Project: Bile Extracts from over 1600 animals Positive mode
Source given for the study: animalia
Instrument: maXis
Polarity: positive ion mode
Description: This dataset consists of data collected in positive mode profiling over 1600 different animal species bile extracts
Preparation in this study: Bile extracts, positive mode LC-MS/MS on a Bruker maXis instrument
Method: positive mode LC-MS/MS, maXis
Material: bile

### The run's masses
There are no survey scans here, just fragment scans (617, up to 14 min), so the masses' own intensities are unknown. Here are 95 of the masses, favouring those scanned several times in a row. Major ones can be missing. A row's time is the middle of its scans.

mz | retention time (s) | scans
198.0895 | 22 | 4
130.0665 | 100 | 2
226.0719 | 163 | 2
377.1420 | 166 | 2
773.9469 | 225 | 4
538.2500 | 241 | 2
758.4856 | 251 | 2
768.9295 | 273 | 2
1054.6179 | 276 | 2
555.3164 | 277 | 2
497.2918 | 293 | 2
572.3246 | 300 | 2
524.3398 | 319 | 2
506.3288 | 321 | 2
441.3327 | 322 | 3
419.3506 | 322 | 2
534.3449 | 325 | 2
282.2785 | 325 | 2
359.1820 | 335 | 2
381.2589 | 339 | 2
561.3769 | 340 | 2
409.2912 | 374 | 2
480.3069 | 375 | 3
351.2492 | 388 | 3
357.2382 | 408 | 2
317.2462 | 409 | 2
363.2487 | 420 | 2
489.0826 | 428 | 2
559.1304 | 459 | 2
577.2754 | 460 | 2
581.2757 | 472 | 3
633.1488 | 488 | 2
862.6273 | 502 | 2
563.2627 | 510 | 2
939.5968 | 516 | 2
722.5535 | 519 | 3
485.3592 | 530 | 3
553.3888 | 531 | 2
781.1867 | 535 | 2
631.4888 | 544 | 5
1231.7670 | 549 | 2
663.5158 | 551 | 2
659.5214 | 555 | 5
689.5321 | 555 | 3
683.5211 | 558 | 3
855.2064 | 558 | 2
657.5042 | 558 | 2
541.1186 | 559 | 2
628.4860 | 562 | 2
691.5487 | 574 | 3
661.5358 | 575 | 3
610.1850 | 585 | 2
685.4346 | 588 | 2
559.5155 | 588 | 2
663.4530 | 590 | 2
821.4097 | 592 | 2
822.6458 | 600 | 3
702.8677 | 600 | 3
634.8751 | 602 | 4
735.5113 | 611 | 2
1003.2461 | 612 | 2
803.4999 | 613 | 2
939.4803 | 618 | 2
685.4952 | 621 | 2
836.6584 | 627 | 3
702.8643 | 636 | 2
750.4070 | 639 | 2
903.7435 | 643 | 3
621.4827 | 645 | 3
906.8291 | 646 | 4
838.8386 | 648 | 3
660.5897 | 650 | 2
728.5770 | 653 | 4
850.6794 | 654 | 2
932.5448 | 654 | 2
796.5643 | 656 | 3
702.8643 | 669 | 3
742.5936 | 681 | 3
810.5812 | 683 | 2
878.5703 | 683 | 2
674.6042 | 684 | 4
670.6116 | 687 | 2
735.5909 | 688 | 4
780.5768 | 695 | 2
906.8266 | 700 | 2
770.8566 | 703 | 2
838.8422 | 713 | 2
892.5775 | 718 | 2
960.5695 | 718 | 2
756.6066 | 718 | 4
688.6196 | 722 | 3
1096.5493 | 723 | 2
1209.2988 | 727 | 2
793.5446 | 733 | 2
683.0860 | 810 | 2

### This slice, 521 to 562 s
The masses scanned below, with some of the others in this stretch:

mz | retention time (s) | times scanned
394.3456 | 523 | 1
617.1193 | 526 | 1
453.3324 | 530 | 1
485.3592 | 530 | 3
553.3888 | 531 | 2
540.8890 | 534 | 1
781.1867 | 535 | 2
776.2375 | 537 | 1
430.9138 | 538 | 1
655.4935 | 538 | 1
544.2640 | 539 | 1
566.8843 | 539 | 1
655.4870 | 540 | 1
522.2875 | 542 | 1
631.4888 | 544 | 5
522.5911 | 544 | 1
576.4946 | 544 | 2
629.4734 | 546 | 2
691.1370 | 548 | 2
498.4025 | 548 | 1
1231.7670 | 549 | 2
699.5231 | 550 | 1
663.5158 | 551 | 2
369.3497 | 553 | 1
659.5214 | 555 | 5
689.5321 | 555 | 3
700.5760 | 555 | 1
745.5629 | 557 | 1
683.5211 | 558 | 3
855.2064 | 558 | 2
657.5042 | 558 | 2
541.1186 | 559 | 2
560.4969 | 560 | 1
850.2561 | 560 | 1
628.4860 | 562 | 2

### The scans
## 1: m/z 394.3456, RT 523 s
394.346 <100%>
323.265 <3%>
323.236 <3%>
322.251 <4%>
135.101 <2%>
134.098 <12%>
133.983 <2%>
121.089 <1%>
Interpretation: Assigned product ions: 322.251 C23H32N+, 134.098 C9H12N+. Likely formula C28H43N ([M+H]+, ion C28H44N+). Class: Benzene and substituted derivatives.

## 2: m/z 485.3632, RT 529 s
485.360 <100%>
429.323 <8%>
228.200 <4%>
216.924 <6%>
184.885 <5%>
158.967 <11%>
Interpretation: Ion formula probably C29H50NaO4+. This ion alone may not settle the call.

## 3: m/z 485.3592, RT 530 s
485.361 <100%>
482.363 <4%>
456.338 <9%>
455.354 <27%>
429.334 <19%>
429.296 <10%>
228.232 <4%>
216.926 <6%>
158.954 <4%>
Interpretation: Ion formula probably C29H50NaO4+. This ion alone may not settle the call.

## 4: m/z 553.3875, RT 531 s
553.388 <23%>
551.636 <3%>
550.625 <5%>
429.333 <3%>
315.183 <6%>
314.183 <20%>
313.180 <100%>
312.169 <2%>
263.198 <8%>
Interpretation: Fragments: 313.180 C15H30NaO3S+, 263.198 C15H28NaO2+. Ion formula probably C30H58NaO5S+.
Structure candidates for C30H58O5S [M+Na]+, most likely first: Didodecyl 3,3'-sulphinylbispropionate, CCCCCCCCCCCCOC(=O)CC[S+]([O-])CCC(=O)OCCCCCCCCCCCC 0.37 | not listed 0.63

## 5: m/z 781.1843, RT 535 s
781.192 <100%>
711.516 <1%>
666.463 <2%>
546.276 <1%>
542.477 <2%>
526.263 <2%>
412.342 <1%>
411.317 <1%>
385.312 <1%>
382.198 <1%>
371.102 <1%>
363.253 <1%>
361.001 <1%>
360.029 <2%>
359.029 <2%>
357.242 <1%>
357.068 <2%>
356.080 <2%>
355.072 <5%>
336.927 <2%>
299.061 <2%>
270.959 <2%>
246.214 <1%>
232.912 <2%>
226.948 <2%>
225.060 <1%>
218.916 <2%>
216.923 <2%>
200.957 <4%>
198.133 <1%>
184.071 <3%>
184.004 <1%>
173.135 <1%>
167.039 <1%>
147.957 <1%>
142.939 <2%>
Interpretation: Reads as siloxane background ion. This scan alone may not settle the call.

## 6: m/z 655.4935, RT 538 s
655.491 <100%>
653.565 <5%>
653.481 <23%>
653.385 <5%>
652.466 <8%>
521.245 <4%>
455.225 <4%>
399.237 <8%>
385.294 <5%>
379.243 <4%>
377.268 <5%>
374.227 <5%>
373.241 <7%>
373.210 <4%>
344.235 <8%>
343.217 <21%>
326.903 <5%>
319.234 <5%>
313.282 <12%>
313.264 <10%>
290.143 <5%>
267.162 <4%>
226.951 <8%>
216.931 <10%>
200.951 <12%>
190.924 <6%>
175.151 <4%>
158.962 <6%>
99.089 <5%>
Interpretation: Ion formula probably C39H68NaO6+. This scan alone may not settle the call.

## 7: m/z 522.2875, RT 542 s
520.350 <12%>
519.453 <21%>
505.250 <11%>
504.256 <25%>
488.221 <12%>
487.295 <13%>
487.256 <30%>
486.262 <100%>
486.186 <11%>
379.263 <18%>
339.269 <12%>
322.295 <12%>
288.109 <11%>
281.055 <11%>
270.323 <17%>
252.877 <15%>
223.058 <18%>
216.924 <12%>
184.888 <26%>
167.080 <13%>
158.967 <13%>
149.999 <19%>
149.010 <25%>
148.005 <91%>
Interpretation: [M+Na]+ of C26H45NO6S; a weak lead is Taurochenodeoxycholic acid, CC(CCC(=O)NCCS(=O)(=O)O)C1CCC2C3C(O)CC4CC(O)CCC4(C)C3CCC12C or something close to it. Class: Steroids and steroid derivatives.

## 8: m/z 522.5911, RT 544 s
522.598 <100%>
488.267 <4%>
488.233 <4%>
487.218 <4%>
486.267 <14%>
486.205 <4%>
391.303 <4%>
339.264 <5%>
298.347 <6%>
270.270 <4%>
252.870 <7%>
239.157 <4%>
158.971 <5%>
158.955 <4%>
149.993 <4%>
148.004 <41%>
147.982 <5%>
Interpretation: Ion formula probably C36H76N+. This scan alone may not settle the call.

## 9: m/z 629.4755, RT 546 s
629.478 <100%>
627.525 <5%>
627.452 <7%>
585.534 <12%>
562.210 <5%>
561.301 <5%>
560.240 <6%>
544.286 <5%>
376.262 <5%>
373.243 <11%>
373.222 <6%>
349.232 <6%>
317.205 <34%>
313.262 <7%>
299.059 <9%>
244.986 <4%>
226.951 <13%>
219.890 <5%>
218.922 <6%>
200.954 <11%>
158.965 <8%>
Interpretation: Composition C37H66NaO6+; not identified further. This scan alone may not settle the call.

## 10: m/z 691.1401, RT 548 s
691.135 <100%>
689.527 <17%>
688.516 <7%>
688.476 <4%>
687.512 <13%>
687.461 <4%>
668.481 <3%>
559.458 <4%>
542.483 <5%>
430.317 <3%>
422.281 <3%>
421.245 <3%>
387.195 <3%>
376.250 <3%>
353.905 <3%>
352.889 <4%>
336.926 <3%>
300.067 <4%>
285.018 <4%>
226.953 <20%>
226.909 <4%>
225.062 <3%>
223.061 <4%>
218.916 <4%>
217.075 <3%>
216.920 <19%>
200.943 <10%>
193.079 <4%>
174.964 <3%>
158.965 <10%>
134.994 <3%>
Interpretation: Reads as inorganic or metal-containing ion. This scan alone may not settle the call.

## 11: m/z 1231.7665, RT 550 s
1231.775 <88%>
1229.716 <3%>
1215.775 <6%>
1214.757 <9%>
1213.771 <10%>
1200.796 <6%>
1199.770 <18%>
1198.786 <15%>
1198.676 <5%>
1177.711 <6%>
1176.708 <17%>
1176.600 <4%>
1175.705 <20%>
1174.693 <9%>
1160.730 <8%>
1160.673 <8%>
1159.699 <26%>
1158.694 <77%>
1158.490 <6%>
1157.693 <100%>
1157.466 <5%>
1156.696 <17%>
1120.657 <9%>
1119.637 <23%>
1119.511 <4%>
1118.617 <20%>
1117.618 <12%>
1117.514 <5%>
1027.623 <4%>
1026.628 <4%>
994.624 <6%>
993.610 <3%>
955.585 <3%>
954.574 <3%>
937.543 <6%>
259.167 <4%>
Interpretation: Losses from the precursor: H2O to 1213.771, C4H8 to 1175.705.

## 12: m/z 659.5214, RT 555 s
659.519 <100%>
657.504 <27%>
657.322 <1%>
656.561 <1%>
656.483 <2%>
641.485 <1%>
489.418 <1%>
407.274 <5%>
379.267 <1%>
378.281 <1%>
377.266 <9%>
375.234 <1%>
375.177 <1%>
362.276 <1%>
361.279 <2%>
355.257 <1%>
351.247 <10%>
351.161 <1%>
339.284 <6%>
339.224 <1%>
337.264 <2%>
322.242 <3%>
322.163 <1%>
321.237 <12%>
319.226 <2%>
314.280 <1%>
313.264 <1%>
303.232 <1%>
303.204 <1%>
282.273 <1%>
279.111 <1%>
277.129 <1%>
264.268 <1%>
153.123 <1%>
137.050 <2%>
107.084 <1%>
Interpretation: Composition C39H72NaO6+; not identified further. This scan alone may not settle the call.

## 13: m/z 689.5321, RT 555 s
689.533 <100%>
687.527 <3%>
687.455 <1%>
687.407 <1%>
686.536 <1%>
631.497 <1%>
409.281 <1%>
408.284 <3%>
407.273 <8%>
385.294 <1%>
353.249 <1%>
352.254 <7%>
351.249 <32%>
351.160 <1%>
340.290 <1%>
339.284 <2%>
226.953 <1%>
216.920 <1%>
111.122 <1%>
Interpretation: Ion formula probably C40H74NaO7+. This scan alone may not settle the call.

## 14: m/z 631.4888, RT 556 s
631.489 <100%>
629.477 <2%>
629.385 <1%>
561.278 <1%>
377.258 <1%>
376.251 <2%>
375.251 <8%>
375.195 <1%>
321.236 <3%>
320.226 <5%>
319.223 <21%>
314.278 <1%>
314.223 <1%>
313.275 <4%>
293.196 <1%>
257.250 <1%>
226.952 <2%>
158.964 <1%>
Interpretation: Ion formula probably C37H68NaO6+.

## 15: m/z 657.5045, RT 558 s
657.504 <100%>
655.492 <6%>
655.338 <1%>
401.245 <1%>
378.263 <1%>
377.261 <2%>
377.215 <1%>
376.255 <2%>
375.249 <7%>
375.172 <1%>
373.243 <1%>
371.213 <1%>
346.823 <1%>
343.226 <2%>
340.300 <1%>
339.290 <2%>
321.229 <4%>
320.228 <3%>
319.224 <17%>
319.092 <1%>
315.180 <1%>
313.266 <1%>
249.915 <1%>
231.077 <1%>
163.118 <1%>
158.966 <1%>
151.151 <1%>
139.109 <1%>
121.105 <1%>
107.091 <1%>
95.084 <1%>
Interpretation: Peaks explained: 375.249 C21H36NaO4+, 319.224 C18H32NaO3+. Ion formula probably C39H70NaO6+.

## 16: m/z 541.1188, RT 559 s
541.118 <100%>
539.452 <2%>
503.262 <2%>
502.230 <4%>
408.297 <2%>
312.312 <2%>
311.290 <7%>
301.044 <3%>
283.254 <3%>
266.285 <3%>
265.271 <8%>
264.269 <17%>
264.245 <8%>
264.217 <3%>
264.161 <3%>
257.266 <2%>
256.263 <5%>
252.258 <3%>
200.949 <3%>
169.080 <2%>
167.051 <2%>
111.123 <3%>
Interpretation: Reads as siloxane background ion. This scan alone may not settle the call.

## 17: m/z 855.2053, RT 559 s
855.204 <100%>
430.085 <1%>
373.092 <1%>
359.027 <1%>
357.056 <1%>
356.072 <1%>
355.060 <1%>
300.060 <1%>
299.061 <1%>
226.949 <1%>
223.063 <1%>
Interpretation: Ion formula probably C42H40NaO18+. This scan alone may not settle the call.

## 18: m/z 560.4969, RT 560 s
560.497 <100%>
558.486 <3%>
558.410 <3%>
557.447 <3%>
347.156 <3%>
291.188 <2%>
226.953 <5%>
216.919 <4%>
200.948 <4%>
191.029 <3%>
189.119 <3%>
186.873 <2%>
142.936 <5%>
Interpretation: Reads as inorganic or metal-containing ion. This scan alone may not settle the call.

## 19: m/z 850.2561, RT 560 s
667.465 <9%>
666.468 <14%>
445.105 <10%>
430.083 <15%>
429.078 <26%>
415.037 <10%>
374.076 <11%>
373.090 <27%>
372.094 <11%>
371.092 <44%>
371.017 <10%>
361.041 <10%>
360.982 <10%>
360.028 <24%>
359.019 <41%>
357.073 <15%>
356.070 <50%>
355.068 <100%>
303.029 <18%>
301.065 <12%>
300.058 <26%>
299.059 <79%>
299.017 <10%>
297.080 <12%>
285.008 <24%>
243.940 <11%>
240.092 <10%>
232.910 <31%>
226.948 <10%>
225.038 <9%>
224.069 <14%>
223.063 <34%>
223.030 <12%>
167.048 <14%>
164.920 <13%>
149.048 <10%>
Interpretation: Reads as siloxane background ion. This scan alone may not settle the call.

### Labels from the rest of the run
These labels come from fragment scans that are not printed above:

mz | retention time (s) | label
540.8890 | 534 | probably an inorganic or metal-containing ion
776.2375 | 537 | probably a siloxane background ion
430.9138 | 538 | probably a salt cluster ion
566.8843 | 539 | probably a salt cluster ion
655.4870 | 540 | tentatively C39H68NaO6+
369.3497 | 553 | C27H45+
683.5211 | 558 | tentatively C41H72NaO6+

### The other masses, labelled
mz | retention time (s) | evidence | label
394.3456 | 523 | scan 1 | probably C28H43N [M+H]+
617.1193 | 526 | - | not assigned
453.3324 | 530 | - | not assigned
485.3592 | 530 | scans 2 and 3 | tentatively C29H50NaO4+
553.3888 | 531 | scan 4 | tentatively C30H58NaO5S+
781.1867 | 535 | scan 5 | probably a siloxane background ion
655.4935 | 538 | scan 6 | tentatively C39H68NaO6+
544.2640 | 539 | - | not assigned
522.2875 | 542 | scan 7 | tentatively Taurochenodeoxycholic acid or an isomer, C26H45NO6S [M+Na]+
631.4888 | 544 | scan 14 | tentatively C37H68NaO6+
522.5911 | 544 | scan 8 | tentatively C36H76N+
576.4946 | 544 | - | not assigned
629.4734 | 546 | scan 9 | probably C37H66NaO6+
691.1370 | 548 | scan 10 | probably an inorganic or metal-containing ion
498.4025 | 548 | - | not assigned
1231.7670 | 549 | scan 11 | not assigned
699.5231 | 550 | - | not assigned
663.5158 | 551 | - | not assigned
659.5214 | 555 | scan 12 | probably C39H72NaO6+
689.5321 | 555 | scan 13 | tentatively C40H74NaO7+
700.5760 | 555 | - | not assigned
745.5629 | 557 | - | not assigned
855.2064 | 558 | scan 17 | tentatively C42H40NaO18+
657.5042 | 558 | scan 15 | tentatively C39H70NaO6+
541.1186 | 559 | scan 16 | probably a siloxane background ion
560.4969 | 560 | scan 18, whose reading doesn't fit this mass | not assigned
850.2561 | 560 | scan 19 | probably a siloxane background ion
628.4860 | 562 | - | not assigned